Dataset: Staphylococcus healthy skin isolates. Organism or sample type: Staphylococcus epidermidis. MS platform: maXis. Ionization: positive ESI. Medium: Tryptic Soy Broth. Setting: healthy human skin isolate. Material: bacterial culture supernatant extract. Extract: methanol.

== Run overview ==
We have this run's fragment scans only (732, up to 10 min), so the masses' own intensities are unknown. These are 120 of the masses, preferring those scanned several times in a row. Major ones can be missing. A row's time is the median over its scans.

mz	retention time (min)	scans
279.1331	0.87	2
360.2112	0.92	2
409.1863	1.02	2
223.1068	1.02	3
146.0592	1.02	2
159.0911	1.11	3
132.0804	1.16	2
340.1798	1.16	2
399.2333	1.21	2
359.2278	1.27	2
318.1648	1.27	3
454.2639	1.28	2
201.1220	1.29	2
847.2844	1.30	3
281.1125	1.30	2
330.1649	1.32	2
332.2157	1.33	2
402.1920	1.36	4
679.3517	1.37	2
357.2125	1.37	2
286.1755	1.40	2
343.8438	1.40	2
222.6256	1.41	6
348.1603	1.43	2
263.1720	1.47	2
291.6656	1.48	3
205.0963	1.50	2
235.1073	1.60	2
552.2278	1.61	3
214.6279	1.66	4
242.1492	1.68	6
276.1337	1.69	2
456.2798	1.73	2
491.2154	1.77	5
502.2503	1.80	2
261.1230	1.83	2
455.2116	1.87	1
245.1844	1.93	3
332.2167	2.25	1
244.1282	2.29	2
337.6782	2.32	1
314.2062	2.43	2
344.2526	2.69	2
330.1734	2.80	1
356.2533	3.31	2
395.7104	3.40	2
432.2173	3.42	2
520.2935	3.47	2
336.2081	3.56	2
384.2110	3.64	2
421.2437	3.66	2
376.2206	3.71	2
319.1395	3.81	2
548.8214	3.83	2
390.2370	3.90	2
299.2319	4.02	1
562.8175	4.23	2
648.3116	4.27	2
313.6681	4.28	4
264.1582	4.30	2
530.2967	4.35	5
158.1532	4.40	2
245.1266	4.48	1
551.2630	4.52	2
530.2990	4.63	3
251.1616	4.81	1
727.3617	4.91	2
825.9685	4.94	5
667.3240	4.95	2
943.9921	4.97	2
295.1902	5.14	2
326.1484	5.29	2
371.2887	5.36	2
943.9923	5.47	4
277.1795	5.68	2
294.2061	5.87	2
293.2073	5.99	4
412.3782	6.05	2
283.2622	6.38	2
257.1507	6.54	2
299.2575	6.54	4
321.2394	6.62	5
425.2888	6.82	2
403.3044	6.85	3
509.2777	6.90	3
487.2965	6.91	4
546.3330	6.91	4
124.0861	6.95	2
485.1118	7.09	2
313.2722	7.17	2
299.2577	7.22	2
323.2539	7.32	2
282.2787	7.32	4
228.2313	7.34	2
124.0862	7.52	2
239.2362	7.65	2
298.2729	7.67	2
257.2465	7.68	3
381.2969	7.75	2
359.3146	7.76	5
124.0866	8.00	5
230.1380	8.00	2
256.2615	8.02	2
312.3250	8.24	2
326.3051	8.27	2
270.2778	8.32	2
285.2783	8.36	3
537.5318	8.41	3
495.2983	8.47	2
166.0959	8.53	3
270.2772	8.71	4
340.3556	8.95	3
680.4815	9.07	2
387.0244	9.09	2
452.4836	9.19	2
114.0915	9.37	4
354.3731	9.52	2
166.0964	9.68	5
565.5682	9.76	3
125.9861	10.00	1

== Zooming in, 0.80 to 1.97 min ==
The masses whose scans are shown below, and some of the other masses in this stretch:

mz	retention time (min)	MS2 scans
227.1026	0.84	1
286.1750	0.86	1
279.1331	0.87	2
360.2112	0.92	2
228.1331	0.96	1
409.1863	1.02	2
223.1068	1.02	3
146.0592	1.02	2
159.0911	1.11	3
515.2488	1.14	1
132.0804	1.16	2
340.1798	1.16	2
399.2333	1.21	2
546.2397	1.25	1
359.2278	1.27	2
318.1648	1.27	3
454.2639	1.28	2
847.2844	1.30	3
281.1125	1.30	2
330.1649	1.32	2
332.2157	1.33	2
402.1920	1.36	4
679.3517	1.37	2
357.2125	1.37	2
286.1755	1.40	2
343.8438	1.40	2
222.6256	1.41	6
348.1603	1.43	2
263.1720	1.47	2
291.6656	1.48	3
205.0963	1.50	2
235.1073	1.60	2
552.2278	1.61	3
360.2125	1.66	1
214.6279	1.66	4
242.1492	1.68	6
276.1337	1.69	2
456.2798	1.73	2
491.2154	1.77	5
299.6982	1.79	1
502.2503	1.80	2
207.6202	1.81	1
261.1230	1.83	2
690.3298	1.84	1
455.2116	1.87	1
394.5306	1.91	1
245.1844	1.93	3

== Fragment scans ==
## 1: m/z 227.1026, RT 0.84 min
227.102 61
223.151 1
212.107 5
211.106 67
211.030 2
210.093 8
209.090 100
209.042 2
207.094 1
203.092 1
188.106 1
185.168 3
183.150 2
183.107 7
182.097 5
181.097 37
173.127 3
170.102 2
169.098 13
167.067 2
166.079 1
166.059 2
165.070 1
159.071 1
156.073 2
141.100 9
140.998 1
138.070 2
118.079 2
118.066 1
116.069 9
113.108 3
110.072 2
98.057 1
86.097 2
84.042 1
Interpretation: Best ion formula, uncertain: C10H15N2O4+. May be an in-source fragment. Estimated probability 0.66.
Peak formulas, by exact mass:
- m/z 116.069 C5H10NO2+ (loss of C5H5NO2)
- m/z 169.098 C8H13N2O2+ (loss of C2H2O2)
- m/z 181.097 C9H13N2O2+ (loss of CH2O2)
- m/z 209.090 C10H13N2O3+ (loss of H2O)
- m/z 227.102 precursor

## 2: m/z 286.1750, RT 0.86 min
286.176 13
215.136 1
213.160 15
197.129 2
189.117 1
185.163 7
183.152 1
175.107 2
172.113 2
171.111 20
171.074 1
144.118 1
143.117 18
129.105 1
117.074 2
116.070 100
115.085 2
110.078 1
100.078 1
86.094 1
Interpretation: Likely formula C13H23N3O4 ([M+H]+, ion C13H24N3O4+). Estimated probability 0.99.
Structure candidates for C13H23N3O4 [M+H]+, most likely first:
- Ala-Val-Pro, CC(N)C(=O)NC(C(=O)N1CCCC1C(=O)O)C(C)C, p=0.05
- CC(C)CC(N)C(=O)NCC(=O)N1CCCC1C(=O)O, p=0.05
- Gly-Leu-Pro, CC(C)CC(NC(=O)CN)C(=O)N1CCCC1C(=O)O, p=0.04
- other, p=0.86
Peak formulas, by exact mass:
- m/z 116.070 C5H10NO2+ (loss of C8H14N2O2)
- m/z 143.117 C7H15N2O+ (loss of C6H9NO3)
- m/z 171.111 C8H15N2O2+ (loss of C5H9NO2)
- m/z 185.163 C10H21N2O+ (loss of C3H3NO3)
- m/z 213.160 C11H21N2O2+ (loss of C2H3NO2)
- m/z 286.176 precursor

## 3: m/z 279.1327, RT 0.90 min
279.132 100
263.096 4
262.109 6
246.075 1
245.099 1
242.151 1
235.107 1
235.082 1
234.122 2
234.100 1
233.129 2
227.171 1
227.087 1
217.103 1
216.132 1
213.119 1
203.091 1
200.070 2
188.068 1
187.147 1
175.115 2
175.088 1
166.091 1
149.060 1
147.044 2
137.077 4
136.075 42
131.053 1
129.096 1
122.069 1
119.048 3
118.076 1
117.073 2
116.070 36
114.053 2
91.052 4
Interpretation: Formula C14H18N2O4, ion [M+H]+. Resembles tyrosyl-proline (C1CCC(C(=O)O)N1C(=O)C(N)Cc1ccc(O)cc1) but not peak for peak; possibly an isomer.
Peak formulas, by exact mass:
- m/z 91.052 C7H7+ (loss of C7H12N2O4)
- m/z 116.070 C5H10NO2+ (loss of C9H9NO2)
- m/z 119.048 C8H7O+ (loss of C6H12N2O3)
- m/z 136.075 C8H10NO+ (loss of C6H9NO3)
- m/z 147.044 C9H7O2+ (loss of C5H12N2O2)
- m/z 262.109 C14H16NO4+ (loss of NH3)
- m/z 279.132 precursor

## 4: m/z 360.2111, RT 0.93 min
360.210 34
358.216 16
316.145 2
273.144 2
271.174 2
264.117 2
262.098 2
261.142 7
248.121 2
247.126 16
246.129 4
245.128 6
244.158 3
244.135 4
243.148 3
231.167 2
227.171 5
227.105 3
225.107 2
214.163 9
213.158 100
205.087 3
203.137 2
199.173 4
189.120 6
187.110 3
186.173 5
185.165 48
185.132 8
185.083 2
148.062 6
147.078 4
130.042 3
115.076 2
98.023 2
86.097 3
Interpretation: Likely formula C16H29N3O6 ([M+H]+, ion C16H30N3O6+). Estimated probability 0.97.
Structure candidates for C16H29N3O6 [M+H]+, most likely first:
- Leu-Val-Glu, CC(C)CC(N)C(=O)NC(C(=O)NC(CCC(=O)O)C(=O)O)C(C)C, p=0.07
- Val-Leu-Glu, CC(C)CC(NC(=O)C(N)C(C)C)C(=O)NC(CCC(=O)O)C(=O)O, p=0.05
- other, p=0.88
Peak formulas, by exact mass:
- m/z 148.062 C5H10NO4+
- m/z 185.132 C14H17+
- m/z 185.165 C10H21N2O+ (loss of C6H9NO5)
- m/z 213.158 C11H21N2O2+ (loss of C5H9NO4)
- m/z 245.128 C14H17N2O2+
- m/z 247.126 C10H19N2O5+ (loss of C6H11NO)
- m/z 261.142 C11H21N2O5+ (loss of C5H9NO)
- m/z 360.210 precursor

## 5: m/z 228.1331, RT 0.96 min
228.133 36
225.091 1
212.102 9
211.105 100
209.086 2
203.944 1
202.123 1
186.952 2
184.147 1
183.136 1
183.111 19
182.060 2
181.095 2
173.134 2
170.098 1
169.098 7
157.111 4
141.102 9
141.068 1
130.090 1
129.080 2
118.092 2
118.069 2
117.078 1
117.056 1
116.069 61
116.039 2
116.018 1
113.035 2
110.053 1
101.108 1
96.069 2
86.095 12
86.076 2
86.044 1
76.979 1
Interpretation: Likely formula C10H17N3O3 ([M+H]+, ion C10H18N3O3+). Estimated probability 0.84.
Structure candidates for C10H17N3O3 [M+H]+, most likely first:
- Cordycedipeptide A, CCC(C)C1NC(=O)C(CC(N)=O)NC1=O, p=0.34
- CC(C)CC1NC(=O)C(CC(N)=O)NC1=O, p=0.12
- other, p=0.54
Peak formulas, by exact mass:
- m/z 86.095 C5H12N+ (loss of C5H6N2O3)
- m/z 116.069 C5H10NO2+ (loss of C5H8N2O)
- m/z 141.102 C7H13N2O+ (loss of C3H5NO2)
- m/z 169.098 C8H13N2O2+ (loss of C2H5NO)
- m/z 183.111 C9H15N2O2+ (loss of CH3NO)
- m/z 211.105 C10H15N2O3+ (loss of NH3)
- m/z 212.102 C9H14N3O3+ (loss of CH4)
- m/z 228.133 precursor

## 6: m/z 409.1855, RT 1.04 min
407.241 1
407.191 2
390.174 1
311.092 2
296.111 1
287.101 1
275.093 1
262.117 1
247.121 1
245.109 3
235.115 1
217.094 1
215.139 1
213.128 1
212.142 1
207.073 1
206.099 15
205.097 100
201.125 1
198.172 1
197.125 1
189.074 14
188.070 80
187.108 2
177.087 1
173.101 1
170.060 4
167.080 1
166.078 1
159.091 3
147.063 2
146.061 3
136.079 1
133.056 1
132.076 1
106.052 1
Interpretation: Ion formula C22H25N4O4+; adduct and structure open. Estimated probability 0.99.
Peak formulas, by exact mass:
- m/z 188.070 C11H10NO2+
- m/z 205.097 C11H13N2O2+

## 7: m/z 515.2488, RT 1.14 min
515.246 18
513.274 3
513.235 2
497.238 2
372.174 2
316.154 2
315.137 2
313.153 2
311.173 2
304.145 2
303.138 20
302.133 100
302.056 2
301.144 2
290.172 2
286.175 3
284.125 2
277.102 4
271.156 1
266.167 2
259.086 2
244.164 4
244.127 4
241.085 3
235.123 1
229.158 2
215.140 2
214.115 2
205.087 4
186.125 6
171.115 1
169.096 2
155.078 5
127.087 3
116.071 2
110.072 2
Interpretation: Likely formula C21H34N6O9 ([M+H]+, ion C21H35N6O9+). Estimated probability 0.92.
Structure candidates for C21H34N6O9 [M+H]+, most likely first:
- CC(C)C(NC(=O)C(N)CC(N)=O)C(=O)N1CCCC1C(=O)NCC(=O)NC(CCC(=O)O)C(=O)O (in silico), p=0.13
- other, p=0.87
Peak formulas, by exact mass:
- m/z 205.087 C12H13O3+
- m/z 244.164 C11H22N3O3+
- m/z 515.246 precursor

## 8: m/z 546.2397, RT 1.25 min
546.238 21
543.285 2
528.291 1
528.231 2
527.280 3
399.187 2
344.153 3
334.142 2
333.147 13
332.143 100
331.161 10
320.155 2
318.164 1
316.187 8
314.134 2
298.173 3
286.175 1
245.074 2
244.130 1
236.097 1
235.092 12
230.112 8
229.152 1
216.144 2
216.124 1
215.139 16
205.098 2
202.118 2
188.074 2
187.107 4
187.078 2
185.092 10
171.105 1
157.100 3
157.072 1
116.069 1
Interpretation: Likely formula C22H35N5O11 ([M+H]+, ion C22H36N5O11+). Estimated probability 0.96.
Structure candidates for C22H35N5O11 [M+H]+, most likely first:
- CC(C)C(NC(=O)C(N)CC(=O)O)C(=O)N1CCCC1C(=O)NC(CO)C(=O)NC(CCC(=O)O)C(=O)O (in silico), p=0.11
- CC(C)C(N)C(=O)NC(CC(=O)O)C(=O)N1CCCC1C(=O)NC(CO)C(=O)NC(CCC(=O)O)C(=O)O (in silico), p=0.04
- other, p=0.85
Peak formulas, by exact mass:
- m/z 185.092 C8H13N2O3+
- m/z 215.139 C10H19N2O3+
- m/z 230.112 C9H16N3O4+
- m/z 235.092 C8H15N2O6+
- m/z 546.238 precursor

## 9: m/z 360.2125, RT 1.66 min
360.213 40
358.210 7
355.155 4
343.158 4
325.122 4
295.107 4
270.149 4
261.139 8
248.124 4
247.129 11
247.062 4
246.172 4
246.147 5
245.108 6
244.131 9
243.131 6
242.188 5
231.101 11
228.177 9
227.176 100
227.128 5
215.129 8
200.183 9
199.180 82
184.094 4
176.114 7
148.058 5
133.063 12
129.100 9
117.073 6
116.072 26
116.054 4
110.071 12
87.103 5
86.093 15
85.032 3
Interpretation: Likely formula C16H29N3O6 ([M+H]+, ion C16H30N3O6+). Estimated probability 0.95.
Structure candidates for C16H29N3O6 [M+H]+, most likely first:
- Leu-Leu-Asp, CC(C)CC(N)C(=O)NC(CC(C)C)C(=O)NC(CC(=O)O)C(=O)O, p=0.11
- Ile-Ile-Asp, CCC(C)C(N)C(=O)NC(C(=O)NC(CC(=O)O)C(=O)O)C(C)CC, p=0.10
- Leu-Ile-Asp, CCC(C)C(NC(=O)C(N)CC(C)C)C(=O)NC(CC(=O)O)C(=O)O, p=0.10
- Ile-Leu-Asp, CCC(C)C(N)C(=O)NC(CC(C)C)C(=O)NC(CC(=O)O)C(=O)O, p=0.10
- other, p=0.59
Peak formulas, by exact mass:
- m/z 110.071 C5H8N3+
- m/z 116.072 C5H10NO2+
- m/z 148.058 C5H10NO4+
- m/z 184.094 C4H14N3O5+ (loss of C12H16O)
- m/z 199.180 C11H23N2O+ (loss of C5H7NO5)
- m/z 215.129 C11H19O4+ (loss of C5H11N3O2)
- m/z 227.128 C12H19O4+ (loss of C4H11N3O2)
- m/z 227.176 C12H23N2O2+ (loss of C4H7NO4)
- m/z 231.101 C14H15O3+
- m/z 242.188 C12H24N3O2+ (loss of C4H6O4)
- m/z 247.129 C10H19N2O5+ (loss of C6H11NO)
- m/z 360.213 precursor

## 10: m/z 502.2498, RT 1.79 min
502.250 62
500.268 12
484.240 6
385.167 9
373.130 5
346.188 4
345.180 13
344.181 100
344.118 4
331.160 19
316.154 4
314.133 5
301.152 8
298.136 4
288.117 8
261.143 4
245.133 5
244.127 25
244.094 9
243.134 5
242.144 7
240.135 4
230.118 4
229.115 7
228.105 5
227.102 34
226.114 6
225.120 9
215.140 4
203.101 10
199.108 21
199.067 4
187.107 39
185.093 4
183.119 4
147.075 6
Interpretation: Small ions: 147.075 C5H11N2O3+. Tentative formulas, best first: C21H36N5O9+ 0.12.

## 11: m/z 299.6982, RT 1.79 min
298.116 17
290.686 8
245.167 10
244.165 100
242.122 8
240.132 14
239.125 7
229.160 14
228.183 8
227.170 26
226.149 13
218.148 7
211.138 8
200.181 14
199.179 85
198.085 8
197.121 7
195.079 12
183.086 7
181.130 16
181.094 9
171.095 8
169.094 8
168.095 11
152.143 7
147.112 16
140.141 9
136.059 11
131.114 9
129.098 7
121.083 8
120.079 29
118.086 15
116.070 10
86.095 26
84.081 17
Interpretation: Small ions: 86.095 C5H12N+, 84.081 C5H10N+.

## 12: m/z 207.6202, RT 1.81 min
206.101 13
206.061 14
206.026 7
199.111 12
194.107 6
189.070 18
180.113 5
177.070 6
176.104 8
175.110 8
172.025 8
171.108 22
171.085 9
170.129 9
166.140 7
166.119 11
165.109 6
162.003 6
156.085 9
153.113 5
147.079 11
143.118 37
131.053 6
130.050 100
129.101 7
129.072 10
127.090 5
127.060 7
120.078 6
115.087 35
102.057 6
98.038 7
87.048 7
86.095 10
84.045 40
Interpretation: No confident match or formula.

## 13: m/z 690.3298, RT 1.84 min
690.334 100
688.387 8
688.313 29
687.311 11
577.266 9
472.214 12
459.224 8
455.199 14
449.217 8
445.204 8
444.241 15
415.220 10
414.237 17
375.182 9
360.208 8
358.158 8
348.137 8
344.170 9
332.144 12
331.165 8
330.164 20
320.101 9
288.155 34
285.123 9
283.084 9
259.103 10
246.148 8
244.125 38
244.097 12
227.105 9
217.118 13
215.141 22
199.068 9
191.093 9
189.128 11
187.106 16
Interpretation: Likely formula C28H47N7O13 ([M+H]+, ion C28H48N7O13+). A better scan would help confirm this. Estimated probability 0.74.
Peak formulas, by exact mass:
- m/z 189.128 C13H17O+
- m/z 244.125 C5H18N5O6+
- m/z 285.123 C16H17N2O3+
- m/z 690.334 precursor

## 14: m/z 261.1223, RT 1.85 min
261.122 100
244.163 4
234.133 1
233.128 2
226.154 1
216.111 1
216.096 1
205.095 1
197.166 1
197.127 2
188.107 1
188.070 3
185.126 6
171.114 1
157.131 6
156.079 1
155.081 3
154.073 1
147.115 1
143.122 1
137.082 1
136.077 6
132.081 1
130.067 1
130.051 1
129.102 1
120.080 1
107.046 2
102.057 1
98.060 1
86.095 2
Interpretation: Ion formula C14H17N2O3+; adduct and structure open. A better scan would help confirm this. Estimated probability 0.98.
Peak formulas, by exact mass:
- m/z 86.095 C5H12N+ (loss of C9H5NO3)
- m/z 98.060 C5H8NO+ (loss of C9H9NO2)
- m/z 107.046 C2H7N2O3+ (loss of C12H10)
- m/z 120.080 C8H10N+ (loss of C6H7NO3)
- m/z 129.102 C6H13N2O+ (loss of C8H4O2)
- m/z 130.051 C5H8NO3+ (loss of C9H9N)
- m/z 130.067 C9H8N+ (loss of C5H9NO3)
- m/z 132.081 C9H10N+ (loss of C5H7NO3)
- m/z 136.077 C8H10NO+ (loss of C6H7NO2)
- m/z 155.081 C7H11N2O2+ (loss of C7H6O)
- m/z 156.079 C11H10N+ (loss of C3H7NO3)
- m/z 188.070 C11H10NO2+ (loss of C3H7NO)
- m/z 188.107 C12H14NO+ (loss of C2H3NO2)
- m/z 205.095 C11H13N2O2+ (loss of C3H4O)
- m/z 233.128 C13H17N2O2+ (loss of CO)
- m/z 261.122 precursor

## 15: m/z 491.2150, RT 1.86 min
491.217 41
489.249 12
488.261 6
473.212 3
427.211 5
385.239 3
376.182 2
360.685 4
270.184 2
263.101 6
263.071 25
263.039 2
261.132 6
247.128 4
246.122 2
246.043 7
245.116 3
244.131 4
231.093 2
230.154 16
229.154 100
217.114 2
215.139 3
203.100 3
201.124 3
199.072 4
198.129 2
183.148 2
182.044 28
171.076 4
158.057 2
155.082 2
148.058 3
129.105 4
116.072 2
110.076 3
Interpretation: Likely formula C20H34N4O8S ([M+H]+, ion C20H35N4O8S+). Estimated probability 0.92. Class: Polypeptides.
Structure candidates for C20H34N4O8S [M+H]+, most likely first:
- CC(C)CC(NC(=O)C1CCCN1C(=O)C(CC(=O)O)NC(=O)C(N)CCS(C)=O)C(=O)O (in silico), p=0.06
- CCC(C)C(NC(=O)C1CCCN1C(=O)C(CCS(C)=O)NC(=O)C(N)CC(=O)O)C(=O)O (in silico), p=0.05
- other, p=0.89
Peak formulas, by exact mass:
- m/z 182.044 C8H8NO4+
- m/z 229.154 C11H21N2O3+
- m/z 230.154 C15H20NO+
- m/z 246.043 C9H12NO5S+
- m/z 491.217 precursor

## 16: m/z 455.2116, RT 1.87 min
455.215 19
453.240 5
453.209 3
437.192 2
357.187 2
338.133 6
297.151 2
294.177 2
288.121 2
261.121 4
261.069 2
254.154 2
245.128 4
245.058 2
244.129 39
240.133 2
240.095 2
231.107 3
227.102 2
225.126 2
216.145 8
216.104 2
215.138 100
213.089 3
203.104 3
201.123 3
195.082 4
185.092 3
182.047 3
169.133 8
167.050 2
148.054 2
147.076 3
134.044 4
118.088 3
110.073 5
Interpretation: Likely formula C20H30N4O8 ([M+H]+, ion C20H31N4O8+). A better scan would help confirm this. Estimated probability 0.85.
Structure candidates for C20H30N4O8 [M+H]+, most likely first:
- CC(C)C(NC(=O)C1CCCN1C(=O)C(CCC(=O)O)NC(=O)C1CCC(=O)N1)C(=O)O (in silico), p=0.13
- other, p=0.87
Peak formulas, by exact mass:
- m/z 134.044 C4H8NO4+
- m/z 169.133 C9H17N2O+
- m/z 215.138 C10H19N2O3+
- m/z 244.129 C10H18N3O4+
- m/z 245.128 C14H17N2O2+
- m/z 338.133 C15H20N3O6+ (loss of C5H11NO2)
- m/z 455.215 precursor

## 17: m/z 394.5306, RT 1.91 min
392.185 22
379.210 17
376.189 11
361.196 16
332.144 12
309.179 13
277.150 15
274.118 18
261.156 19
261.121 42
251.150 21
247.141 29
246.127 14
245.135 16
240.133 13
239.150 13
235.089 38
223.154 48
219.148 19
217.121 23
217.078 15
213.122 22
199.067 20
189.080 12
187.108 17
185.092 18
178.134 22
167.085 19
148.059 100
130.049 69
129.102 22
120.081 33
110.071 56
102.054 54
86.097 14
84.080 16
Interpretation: Small ions: 102.054 C4H8NO2+, 86.097 C5H12N+, 84.080 C5H10N+.

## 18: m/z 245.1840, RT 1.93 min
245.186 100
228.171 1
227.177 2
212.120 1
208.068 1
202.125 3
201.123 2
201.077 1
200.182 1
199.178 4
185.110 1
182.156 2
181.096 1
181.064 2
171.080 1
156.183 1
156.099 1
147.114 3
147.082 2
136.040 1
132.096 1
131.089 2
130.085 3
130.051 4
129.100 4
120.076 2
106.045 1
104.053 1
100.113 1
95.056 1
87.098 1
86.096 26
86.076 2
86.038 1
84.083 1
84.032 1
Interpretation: Likely formula C12H24N2O3 ([M+H]+, ion C12H25N2O3+). Estimated probability 0.90. Class: Carboxylic acids and derivatives.
Structure candidates for C12H24N2O3 [M+H]+, most likely first:
- Leucylleucine, CC(C)CC(N)C(=O)NC(CC(C)C)C(=O)O, p=0.10
- H-Leu-Ile-OH, CCC(C)C(NC(=O)C(N)CC(C)C)C(=O)O, p=0.04
- other, p=0.86
Peak formulas, by exact mass:
- m/z 86.096 C5H12N+ (loss of C7H13NO3)
- m/z 129.100 C6H13N2O+ (loss of C6H12O2)
- m/z 130.051 C5H8NO3+ (loss of C7H17N)
- m/z 130.085 C6H12NO2+ (loss of C6H13NO)
- m/z 147.114 C6H15N2O2+ (loss of C6H10O)
- m/z 199.178 C11H23N2O+ (loss of CH2O2)
- m/z 201.123 C9H17N2O3+ (loss of C3H8)
- m/z 227.177 C12H23N2O2+ (loss of H2O)
- m/z 245.186 precursor

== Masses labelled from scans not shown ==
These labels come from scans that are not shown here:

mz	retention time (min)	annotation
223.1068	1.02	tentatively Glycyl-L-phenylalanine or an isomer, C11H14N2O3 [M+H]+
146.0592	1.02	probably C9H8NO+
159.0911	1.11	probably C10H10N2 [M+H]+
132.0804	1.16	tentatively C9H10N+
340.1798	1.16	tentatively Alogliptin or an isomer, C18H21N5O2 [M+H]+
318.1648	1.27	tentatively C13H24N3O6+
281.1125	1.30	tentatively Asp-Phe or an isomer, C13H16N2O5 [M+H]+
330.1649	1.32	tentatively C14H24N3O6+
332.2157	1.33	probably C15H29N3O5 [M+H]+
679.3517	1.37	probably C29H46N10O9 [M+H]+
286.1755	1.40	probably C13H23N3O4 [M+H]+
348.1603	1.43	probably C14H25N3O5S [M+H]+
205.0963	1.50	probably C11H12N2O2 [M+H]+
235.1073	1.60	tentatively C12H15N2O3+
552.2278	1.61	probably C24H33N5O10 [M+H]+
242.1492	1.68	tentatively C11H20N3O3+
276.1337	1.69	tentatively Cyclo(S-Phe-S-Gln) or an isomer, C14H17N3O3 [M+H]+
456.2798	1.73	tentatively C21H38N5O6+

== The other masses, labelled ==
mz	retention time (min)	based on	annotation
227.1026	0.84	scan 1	tentatively C10H15N2O4+
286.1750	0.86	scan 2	probably C13H23N3O4 [M+H]+
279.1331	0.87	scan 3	tentatively tyrosyl-proline or an isomer, C14H18N2O4 [M+H]+
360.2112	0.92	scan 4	probably C16H29N3O6 [M+H]+
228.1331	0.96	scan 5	probably C10H17N3O3 [M+H]+
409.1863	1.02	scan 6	C22H25N4O4+
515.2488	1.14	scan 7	probably C21H34N6O9 [M+H]+
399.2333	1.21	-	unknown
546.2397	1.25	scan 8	probably C22H35N5O11 [M+H]+
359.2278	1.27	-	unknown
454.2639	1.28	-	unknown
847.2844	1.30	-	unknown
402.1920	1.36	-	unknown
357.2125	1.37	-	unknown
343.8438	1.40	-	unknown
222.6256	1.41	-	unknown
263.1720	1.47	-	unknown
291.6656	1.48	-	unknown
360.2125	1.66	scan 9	probably C16H29N3O6 [M+H]+
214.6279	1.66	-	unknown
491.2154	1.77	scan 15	probably C20H34N4O8S [M+H]+
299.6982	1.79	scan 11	unknown
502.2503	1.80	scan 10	unknown
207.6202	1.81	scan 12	unknown
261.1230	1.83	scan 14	probably C14H17N2O3+
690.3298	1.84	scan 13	probably C28H47N7O13 [M+H]+
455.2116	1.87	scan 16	probably C20H30N4O8 [M+H]+
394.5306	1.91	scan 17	unknown
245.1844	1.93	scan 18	probably C12H24N2O3 [M+H]+